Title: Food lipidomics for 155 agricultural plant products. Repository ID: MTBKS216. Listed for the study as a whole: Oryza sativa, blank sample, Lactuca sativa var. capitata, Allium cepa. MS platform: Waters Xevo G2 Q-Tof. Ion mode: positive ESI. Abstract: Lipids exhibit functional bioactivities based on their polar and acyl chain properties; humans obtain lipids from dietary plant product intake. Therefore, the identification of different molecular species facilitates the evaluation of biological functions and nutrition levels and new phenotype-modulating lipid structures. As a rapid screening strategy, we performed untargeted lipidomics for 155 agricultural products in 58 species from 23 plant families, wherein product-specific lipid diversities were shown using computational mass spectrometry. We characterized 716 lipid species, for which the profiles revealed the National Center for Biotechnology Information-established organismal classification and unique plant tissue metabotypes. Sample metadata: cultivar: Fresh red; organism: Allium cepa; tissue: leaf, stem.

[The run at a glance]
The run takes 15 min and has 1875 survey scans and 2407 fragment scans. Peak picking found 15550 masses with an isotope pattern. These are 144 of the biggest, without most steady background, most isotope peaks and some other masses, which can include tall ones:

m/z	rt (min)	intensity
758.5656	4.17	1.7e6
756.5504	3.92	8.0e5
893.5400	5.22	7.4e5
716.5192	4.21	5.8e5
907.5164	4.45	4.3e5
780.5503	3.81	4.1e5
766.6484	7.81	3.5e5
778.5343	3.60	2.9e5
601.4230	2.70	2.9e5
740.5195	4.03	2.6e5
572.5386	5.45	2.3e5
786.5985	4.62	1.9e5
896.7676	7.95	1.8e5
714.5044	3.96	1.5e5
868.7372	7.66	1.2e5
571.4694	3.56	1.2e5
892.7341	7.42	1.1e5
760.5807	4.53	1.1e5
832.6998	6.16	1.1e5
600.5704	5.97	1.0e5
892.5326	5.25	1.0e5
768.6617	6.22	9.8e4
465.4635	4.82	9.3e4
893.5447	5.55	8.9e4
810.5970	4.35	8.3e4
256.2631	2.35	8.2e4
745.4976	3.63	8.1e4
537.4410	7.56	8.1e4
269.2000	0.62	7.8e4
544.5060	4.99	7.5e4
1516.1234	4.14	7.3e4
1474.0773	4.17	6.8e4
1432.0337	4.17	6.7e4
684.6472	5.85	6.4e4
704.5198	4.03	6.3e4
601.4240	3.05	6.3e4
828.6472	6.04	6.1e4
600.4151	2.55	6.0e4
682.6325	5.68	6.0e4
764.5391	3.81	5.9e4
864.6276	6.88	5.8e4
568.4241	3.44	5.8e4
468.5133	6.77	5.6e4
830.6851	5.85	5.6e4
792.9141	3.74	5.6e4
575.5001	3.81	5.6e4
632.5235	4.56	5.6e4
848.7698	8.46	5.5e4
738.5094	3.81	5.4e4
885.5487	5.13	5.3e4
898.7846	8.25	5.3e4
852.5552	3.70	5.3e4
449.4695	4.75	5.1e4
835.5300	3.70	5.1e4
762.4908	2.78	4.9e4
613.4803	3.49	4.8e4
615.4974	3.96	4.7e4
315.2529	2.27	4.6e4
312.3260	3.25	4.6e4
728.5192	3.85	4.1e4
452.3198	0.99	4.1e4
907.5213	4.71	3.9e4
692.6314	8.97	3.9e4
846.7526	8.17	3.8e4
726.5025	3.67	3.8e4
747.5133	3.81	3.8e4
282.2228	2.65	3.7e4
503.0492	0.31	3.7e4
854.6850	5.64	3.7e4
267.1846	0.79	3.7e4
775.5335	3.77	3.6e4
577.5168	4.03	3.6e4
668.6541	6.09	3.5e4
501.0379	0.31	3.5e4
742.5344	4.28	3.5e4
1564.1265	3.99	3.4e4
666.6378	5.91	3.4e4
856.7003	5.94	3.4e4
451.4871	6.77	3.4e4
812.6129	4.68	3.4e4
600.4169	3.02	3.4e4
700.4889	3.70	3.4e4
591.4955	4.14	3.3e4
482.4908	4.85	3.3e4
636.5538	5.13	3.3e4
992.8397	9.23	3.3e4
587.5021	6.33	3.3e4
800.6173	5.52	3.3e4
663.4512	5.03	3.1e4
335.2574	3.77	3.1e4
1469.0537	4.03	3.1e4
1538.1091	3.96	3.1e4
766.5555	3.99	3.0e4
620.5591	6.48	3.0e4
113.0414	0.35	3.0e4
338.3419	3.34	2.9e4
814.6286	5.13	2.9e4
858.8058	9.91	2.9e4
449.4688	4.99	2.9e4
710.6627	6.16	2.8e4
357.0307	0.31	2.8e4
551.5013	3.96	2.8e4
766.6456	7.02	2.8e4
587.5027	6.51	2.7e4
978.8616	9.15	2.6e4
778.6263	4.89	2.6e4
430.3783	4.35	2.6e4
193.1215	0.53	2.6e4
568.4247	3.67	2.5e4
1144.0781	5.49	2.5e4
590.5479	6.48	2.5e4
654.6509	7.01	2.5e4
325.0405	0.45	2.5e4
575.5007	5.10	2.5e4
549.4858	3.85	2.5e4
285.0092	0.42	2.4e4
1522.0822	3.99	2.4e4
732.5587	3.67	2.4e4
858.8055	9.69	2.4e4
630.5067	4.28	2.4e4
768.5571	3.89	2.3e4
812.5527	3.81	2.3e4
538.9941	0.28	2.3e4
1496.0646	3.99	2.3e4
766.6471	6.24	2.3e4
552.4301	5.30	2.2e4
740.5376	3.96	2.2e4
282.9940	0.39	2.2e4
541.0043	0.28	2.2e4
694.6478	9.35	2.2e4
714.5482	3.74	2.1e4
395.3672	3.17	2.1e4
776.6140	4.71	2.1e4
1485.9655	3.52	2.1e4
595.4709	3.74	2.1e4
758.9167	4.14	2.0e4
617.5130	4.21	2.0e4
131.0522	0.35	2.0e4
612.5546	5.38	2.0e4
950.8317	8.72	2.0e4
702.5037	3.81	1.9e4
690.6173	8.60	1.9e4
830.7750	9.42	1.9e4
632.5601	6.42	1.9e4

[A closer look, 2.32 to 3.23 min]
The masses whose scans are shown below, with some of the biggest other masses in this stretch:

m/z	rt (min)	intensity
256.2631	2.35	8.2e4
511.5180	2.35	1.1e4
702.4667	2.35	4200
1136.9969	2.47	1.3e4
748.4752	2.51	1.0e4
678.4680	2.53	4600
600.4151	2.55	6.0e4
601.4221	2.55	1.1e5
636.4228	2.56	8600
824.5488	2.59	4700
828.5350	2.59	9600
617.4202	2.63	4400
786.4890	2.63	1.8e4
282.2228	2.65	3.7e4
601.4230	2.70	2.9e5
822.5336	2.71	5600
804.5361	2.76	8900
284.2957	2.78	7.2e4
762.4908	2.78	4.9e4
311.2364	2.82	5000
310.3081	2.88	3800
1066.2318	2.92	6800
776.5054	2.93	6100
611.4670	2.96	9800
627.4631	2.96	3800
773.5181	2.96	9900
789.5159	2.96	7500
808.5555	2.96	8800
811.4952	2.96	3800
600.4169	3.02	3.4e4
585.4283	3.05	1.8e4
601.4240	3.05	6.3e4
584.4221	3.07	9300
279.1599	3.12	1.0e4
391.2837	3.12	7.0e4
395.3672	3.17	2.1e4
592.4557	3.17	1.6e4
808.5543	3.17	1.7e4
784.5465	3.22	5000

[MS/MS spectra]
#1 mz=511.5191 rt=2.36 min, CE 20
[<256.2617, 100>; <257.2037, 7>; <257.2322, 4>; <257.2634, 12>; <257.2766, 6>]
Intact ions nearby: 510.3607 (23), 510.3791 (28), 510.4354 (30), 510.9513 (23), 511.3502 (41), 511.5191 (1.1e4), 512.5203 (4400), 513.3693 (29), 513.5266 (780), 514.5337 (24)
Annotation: Tentatively N,N-dimethyltetradecanamide, CCCCCCCCCCCCCC(=O)N(C)C or a related isomer (C16H33NO, [2M+H]+). This ion alone may not settle the call. Estimated probability 0.60.
Assigned peaks: 256.2617 C16H34NO+

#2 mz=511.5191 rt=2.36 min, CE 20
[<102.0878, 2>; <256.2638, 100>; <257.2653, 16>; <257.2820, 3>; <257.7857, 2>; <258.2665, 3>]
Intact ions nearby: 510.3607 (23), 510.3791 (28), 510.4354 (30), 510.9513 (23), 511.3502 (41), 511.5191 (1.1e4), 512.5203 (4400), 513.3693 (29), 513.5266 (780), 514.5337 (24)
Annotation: Ion formula C32H67N2O2+; adduct and structure open. This ion alone may not settle the call. Estimated probability 0.92.
Assigned peaks: 256.2638 C16H34NO+

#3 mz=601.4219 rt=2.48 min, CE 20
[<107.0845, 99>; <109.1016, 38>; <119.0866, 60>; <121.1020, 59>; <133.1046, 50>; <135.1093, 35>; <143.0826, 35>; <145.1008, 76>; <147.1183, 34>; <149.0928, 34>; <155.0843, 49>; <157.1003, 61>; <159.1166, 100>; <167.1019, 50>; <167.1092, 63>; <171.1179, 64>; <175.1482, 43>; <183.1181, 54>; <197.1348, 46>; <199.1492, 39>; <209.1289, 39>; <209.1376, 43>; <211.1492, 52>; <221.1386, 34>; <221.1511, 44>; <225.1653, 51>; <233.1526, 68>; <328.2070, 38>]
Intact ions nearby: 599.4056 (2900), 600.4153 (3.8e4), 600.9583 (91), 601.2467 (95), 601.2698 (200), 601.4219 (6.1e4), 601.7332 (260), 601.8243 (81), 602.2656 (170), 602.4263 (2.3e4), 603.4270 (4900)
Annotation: Ion formula C40H57O4+; adduct and structure open. Estimated probability 0.95. Likely class: Prenol lipids.
Possible structures for C40H56O4 [M+H]+ (probability): 9'-cis-neoxanthin, CC(C=C=C1C(C)(C)CC(O)CC1(C)O)=CC=CC(C)=CC=CC=C(C)C=CC=C(C)C=CC12OC1(C)CC(O)CC2(C)C (10%); Nostoxanthin, CC(C=CC=C(C)C=CC1=C(C)CC(O)C(O)C1(C)C)=CC=CC=C(C)C=CC=C(C)C=CC1=C(C)CC(O)C(O)C1(C)C (6%); not listed (84%)
Assigned peaks: 233.1526 C15H21O2+; 225.1653 C17H21+; 211.1492 C16H19+; 199.1492 C15H19+; 183.1181 C14H15+; 175.1482 C13H19+; 171.1179 C13H15+; 159.1166 C12H15+; 157.1003 C12H13+; 155.0843 C12H11+; 147.1183 C11H15+; 145.1008 C11H13+; 121.1020 C9H13+; 119.0866 C9H11+; 109.1016 C8H13+; 107.0845 C8H11+

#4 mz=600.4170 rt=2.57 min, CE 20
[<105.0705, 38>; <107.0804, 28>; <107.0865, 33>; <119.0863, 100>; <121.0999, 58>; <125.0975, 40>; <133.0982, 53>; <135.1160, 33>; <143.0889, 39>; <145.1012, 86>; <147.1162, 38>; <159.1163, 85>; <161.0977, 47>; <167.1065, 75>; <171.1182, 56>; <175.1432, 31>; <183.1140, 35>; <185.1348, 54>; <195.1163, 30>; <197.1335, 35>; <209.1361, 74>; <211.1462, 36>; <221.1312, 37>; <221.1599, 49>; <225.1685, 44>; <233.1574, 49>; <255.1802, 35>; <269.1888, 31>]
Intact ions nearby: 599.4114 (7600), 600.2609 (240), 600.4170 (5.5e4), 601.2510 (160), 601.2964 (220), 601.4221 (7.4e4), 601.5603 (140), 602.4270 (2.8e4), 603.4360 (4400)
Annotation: Low-mass fragments fit 107.0865 C8H11+, 105.0705 C8H9+.

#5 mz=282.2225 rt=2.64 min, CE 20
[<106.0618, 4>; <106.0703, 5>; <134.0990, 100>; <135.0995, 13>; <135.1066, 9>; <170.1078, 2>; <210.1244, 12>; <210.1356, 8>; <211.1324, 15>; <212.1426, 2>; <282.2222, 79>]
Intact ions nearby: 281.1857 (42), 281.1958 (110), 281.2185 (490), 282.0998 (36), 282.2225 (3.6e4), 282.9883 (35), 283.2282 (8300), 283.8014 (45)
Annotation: Ion formula probably C20H28N+. This scan alone may not settle the call. Much of the strong signal is not assigned to this ion.

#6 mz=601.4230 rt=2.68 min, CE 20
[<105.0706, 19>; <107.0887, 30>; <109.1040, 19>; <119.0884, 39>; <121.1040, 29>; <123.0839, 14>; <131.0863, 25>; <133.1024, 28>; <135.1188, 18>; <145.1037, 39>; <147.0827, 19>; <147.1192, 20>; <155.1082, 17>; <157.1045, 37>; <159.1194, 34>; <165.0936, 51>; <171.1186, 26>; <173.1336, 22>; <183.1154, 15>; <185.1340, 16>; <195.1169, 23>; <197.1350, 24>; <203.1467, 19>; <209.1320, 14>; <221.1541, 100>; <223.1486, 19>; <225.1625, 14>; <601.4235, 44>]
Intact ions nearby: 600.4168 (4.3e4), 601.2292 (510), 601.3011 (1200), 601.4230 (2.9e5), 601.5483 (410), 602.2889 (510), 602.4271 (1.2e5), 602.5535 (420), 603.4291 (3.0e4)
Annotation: Ion formula C40H57O4+; adduct and structure open. This scan alone may not settle the call. Much of the strong signal is not assigned to this ion.

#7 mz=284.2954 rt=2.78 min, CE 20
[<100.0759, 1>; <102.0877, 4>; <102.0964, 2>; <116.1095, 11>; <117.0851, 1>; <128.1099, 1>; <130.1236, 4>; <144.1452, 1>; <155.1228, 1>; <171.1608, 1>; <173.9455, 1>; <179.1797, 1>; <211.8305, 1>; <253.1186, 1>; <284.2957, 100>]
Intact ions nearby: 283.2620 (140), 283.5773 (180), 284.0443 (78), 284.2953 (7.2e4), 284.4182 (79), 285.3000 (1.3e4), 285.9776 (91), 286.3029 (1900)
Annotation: Ion formula C18H38NO+; adduct and structure open. This scan alone may not settle the call.

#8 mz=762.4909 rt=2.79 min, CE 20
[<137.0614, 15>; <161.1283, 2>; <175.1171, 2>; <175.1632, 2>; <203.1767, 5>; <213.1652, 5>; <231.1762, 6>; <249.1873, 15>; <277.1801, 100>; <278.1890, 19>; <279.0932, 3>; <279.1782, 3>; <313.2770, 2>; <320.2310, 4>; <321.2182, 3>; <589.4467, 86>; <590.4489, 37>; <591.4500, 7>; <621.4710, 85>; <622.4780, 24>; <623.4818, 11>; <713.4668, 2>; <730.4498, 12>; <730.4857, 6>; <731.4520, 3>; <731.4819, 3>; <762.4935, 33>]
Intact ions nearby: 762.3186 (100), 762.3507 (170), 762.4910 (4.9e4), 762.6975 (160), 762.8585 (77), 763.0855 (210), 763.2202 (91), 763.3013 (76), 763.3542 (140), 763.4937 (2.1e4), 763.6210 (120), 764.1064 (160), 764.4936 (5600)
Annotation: Tentatively the lipid PE 34:3;O3 (C39H72NO11P, [M+H]+). Estimated probability 0.57.
Assigned peaks: 762.4935 precursor; 622.4780 C33H69NO7P+; 621.4710 C37H65O7+; 589.4467 C36H61O6+; 277.1801 C17H25O3+; 249.1873 C16H25O2+; 231.1762 C16H23O+; 213.1652 C16H21+; 137.0614 C8H9O2+

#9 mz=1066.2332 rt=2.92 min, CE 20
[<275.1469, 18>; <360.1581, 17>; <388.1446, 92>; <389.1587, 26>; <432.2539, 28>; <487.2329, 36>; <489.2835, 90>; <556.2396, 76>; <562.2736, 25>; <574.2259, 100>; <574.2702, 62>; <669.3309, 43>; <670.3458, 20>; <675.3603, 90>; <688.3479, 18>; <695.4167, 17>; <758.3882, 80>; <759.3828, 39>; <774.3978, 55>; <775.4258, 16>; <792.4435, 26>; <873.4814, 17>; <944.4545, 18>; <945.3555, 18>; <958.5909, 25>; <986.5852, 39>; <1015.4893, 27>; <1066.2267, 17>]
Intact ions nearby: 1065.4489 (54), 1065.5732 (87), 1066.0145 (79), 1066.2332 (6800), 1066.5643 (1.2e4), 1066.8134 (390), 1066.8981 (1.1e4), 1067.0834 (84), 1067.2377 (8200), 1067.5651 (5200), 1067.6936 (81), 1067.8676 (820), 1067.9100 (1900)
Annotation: Reads as multiply charged ion. This ion alone may not settle the call. Estimated probability 0.90. The spectrum may be mixed.

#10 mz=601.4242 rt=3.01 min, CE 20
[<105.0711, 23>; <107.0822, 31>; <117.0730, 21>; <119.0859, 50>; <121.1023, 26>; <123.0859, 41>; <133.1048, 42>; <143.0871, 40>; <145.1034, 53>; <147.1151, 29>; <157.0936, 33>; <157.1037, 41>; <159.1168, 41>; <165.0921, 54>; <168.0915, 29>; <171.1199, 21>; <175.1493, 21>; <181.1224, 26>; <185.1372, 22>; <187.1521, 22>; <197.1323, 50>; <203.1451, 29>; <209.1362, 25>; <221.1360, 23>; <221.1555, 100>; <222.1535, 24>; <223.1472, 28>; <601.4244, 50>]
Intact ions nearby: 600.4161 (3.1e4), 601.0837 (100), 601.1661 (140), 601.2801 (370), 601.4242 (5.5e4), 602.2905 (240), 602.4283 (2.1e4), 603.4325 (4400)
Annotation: Ion formula C40H57O4+; adduct and structure open. Estimated probability 0.98. Likely class: Prenol lipids.
Possible structures for C40H56O4 [M+H]+ (probability): 9'-cis-neoxanthin, CC(C=C=C1C(C)(C)CC(O)CC1(C)O)=CC=CC(C)=CC=CC=C(C)C=CC=C(C)C=CC12OC1(C)CC(O)CC2(C)C (10%); Nostoxanthin, CC(C=CC=C(C)C=CC1=C(C)CC(O)C(O)C1(C)C)=CC=CC=C(C)C=CC=C(C)C=CC1=C(C)CC(O)C(O)C1(C)C (3%); not listed (87%)
Assigned peaks: 601.4244 precursor; 223.1472 C17H19+; 221.1555 C14H21O2+; 203.1451 C14H19O+; 197.1323 C15H17+; 181.1224 C11H17O2+; 175.1493 C13H19+; 165.0921 C10H13O2+; 159.1168 C12H15+; 147.1151 C11H15+; 143.0871 C11H11+; 121.1023 C9H13+; 119.0859 C9H11+; 105.0711 C8H9+

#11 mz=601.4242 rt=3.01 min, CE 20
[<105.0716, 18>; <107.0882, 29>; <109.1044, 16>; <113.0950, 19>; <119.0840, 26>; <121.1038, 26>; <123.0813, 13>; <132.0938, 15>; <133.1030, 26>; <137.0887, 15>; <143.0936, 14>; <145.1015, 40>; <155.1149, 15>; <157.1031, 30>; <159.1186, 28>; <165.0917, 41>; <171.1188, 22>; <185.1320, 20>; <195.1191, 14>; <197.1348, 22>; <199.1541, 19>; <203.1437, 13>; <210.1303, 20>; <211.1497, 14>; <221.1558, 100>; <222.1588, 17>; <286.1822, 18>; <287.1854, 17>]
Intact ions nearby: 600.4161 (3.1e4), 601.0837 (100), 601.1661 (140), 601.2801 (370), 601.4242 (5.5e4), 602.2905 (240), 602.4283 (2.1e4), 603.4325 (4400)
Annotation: Ion formula C40H57O4+; adduct and structure open. Estimated probability 0.96. Likely class: Prenol lipids.
Assigned peaks: 221.1558 C14H21O2+; 211.1497 C16H19+; 203.1437 C14H19O+; 197.1348 C15H17+; 185.1320 C14H17+; 171.1188 C13H15+; 165.0917 C10H13O2+; 159.1186 C12H15+; 145.1015 C11H13+; 133.1030 C10H13+; 123.0813 C8H11O+; 119.0840 C9H11+; 113.0950 C7H13O+; 105.0716 C8H9+

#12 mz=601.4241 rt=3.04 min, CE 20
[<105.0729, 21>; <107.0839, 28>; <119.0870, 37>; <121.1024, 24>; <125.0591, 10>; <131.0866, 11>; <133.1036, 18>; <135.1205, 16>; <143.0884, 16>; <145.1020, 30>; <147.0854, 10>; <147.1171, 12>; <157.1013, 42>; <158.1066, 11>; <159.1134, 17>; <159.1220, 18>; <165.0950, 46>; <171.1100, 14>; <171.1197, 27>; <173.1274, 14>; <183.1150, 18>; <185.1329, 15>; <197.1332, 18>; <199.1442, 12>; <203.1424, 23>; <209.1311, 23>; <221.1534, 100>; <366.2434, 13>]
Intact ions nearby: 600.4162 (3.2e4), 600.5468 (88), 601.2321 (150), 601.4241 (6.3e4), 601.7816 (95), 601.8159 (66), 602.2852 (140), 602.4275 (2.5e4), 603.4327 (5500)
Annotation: Ion formula C40H57O4+; adduct and structure open. Estimated probability 1.00. Likely class: Prenol lipids.
Assigned peaks: 221.1534 C14H21O2+; 209.1311 C16H17+; 203.1424 C14H19O+; 197.1332 C15H17+; 185.1329 C14H17+; 183.1150 C14H15+; 157.1013 C12H13+; 147.1171 C11H15+; 145.1020 C11H13+; 131.0866 C10H11+; 125.0591 C7H9O2+; 121.1024 C9H13+; 119.0870 C9H11+; 107.0839 C8H11+

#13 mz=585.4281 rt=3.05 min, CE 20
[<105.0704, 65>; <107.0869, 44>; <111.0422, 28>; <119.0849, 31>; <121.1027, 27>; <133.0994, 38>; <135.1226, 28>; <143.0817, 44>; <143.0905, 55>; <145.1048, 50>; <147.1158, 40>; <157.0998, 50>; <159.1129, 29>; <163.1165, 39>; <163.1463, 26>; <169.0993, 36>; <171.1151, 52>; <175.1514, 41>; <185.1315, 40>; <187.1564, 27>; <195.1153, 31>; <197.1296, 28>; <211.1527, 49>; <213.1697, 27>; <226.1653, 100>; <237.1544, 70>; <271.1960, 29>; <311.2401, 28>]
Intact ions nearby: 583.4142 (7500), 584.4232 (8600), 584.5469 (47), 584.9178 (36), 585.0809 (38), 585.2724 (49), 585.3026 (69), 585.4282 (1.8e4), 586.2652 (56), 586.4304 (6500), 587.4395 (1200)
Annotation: Ion formula probably C40H57O3+. Much of the strong signal is not assigned to this ion.

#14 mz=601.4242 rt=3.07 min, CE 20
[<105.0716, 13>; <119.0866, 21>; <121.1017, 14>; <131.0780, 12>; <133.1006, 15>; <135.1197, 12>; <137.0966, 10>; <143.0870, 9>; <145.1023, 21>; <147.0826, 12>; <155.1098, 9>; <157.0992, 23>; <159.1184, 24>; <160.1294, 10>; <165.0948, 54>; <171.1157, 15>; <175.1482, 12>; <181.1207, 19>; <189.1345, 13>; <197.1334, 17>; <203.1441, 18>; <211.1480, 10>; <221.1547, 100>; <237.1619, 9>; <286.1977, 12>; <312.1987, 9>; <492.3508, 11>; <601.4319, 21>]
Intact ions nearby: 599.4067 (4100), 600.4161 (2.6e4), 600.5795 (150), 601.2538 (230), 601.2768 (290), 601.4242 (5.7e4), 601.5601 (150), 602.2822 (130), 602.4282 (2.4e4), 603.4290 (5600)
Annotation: Ion formula C40H57O4+; adduct and structure open. Estimated probability 1.00. Likely class: Prenol lipids.
Assigned peaks: 601.4319 precursor; 237.1619 C18H21+; 221.1547 C14H21O2+; 211.1480 C16H19+; 203.1441 C14H19O+; 197.1334 C15H17+; 181.1207 C11H17O2+; 175.1482 C13H19+; 171.1157 C13H15+; 159.1184 C12H15+; 145.1023 C11H13+; 143.0870 C11H11+; 137.0966 C9H13O+; 133.1006 C10H13+; 121.1017 C9H13+; 119.0866 C9H11+; 105.0716 C8H9+

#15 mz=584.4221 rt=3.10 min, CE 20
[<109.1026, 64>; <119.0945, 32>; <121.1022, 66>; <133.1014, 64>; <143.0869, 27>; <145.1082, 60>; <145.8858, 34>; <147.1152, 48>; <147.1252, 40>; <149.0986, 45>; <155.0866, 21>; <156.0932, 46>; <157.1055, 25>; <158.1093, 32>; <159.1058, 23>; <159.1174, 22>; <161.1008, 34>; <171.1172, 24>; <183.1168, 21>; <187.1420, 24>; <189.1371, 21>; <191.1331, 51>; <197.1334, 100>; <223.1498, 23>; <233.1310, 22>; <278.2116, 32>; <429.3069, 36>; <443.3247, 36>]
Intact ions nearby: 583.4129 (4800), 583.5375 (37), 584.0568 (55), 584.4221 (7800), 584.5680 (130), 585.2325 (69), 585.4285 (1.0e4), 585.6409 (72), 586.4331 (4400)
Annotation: Low-mass fragments fit 159.1174 C12H15+, 147.1252 C5H15N4O+, 121.1022 C9H13+, 109.1026 C8H13+.

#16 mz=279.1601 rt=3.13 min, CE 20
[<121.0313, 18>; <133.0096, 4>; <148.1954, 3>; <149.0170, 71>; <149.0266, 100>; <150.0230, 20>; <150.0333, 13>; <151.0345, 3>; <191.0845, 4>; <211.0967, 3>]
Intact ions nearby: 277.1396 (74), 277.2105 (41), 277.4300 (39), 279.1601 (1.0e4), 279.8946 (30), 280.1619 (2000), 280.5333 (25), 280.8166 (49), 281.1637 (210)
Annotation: Ion formula C16H23O4+; adduct and structure open. This scan alone may not settle the call. Much of the strong signal is not assigned to this ion.

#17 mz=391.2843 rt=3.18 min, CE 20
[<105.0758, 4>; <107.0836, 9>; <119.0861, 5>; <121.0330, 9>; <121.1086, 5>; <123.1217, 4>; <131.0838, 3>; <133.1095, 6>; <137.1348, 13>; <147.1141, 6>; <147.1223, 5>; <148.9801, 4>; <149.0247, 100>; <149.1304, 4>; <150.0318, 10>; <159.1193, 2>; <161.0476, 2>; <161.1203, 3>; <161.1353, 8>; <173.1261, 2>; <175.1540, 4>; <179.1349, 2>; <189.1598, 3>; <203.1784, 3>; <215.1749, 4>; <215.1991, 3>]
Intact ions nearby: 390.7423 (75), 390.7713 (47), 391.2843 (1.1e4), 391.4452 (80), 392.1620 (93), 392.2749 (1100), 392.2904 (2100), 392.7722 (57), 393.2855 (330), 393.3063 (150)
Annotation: Ion formula C24H39O4+; adduct and structure open. Estimated probability 0.95. Likely class: Benzene and substituted derivatives.
Possible structures for C24H38O4 [M+H]+ (probability): 2-O-octan-3-yl 1-O-octyl benzene-1,2-dicarboxylate, CCCCCCCCOC(=O)c1ccccc1C(=O)OC(CC)CCCCC (13%); 2-hexadecoxycarbonylbenzoic acid, CCCCCCCCCCCCCCCCOC(=O)c1ccccc1C(=O)O (7%); Dioctyl Phthalate, CCCCCCCCOC(=O)c1ccccc1C(=O)OCCCCCCCC (5%); not listed (75%)
Assigned peaks: 149.0247 C8H5O3+; 119.0861 C9H11+

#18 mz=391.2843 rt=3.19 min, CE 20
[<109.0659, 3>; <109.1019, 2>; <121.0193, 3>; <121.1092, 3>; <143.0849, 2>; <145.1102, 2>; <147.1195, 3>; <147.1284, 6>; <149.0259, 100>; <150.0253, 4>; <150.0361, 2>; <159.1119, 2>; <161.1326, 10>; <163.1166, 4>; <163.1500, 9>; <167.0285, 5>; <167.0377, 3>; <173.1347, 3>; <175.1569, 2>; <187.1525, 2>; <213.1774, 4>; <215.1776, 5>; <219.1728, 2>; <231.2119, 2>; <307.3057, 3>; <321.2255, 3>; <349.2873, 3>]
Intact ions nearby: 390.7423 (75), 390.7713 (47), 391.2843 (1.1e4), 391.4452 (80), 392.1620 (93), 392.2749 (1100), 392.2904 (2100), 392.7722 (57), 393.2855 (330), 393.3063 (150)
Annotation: Ion formula C24H39O4+; adduct and structure open. Much of the strong signal is not assigned to this ion.

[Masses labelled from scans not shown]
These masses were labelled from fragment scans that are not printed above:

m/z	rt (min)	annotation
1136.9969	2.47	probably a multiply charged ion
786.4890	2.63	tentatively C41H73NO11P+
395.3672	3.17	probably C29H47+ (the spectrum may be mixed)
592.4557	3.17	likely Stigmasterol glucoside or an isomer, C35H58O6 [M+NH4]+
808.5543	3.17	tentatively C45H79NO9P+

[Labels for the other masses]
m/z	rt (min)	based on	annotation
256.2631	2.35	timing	probably [M+H]+ of the molecule that gives 511.5180 (tentatively N,N-dimethyltetradecanamide or an isomer), usually a lab contaminant
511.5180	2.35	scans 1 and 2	tentatively N,N-dimethyltetradecanamide or an isomer, C16H33NO [2M+H]+, usually a lab contaminant
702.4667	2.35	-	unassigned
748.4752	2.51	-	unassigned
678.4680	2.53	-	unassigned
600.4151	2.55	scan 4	unassigned
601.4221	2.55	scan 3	C40H57O4+
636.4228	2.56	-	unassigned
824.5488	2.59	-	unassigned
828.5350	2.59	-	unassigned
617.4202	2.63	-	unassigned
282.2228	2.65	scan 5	tentatively C20H28N+ (the spectrum may be mixed)
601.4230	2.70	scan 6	probably C40H57O4+ (the spectrum may be mixed)
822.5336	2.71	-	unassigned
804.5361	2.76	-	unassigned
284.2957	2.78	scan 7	probably C18H38NO+
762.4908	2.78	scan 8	tentatively PE 34:3;O3, C39H72NO11P [M+H]+
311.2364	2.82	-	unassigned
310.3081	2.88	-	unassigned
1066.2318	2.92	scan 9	probably a multiply charged ion
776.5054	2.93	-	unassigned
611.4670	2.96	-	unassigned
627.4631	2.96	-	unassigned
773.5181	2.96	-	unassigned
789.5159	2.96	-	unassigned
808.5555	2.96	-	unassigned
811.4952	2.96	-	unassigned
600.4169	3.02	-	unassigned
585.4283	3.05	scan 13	tentatively C40H57O3+ (the spectrum may be mixed)
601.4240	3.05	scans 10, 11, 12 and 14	C40H57O4+
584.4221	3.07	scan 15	unassigned
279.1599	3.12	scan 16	probably C16H23O4+ (the spectrum may be mixed)
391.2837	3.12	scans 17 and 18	C24H39O4+
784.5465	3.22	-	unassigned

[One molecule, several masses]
- At 2.35 min, 2 masses probably come from one molecule, tentatively N,N-dimethyltetradecanamide or an isomer (C16H33NO), usually a lab contaminant: 511.5180 [2M+H]+ and 256.2631 [M+H]+.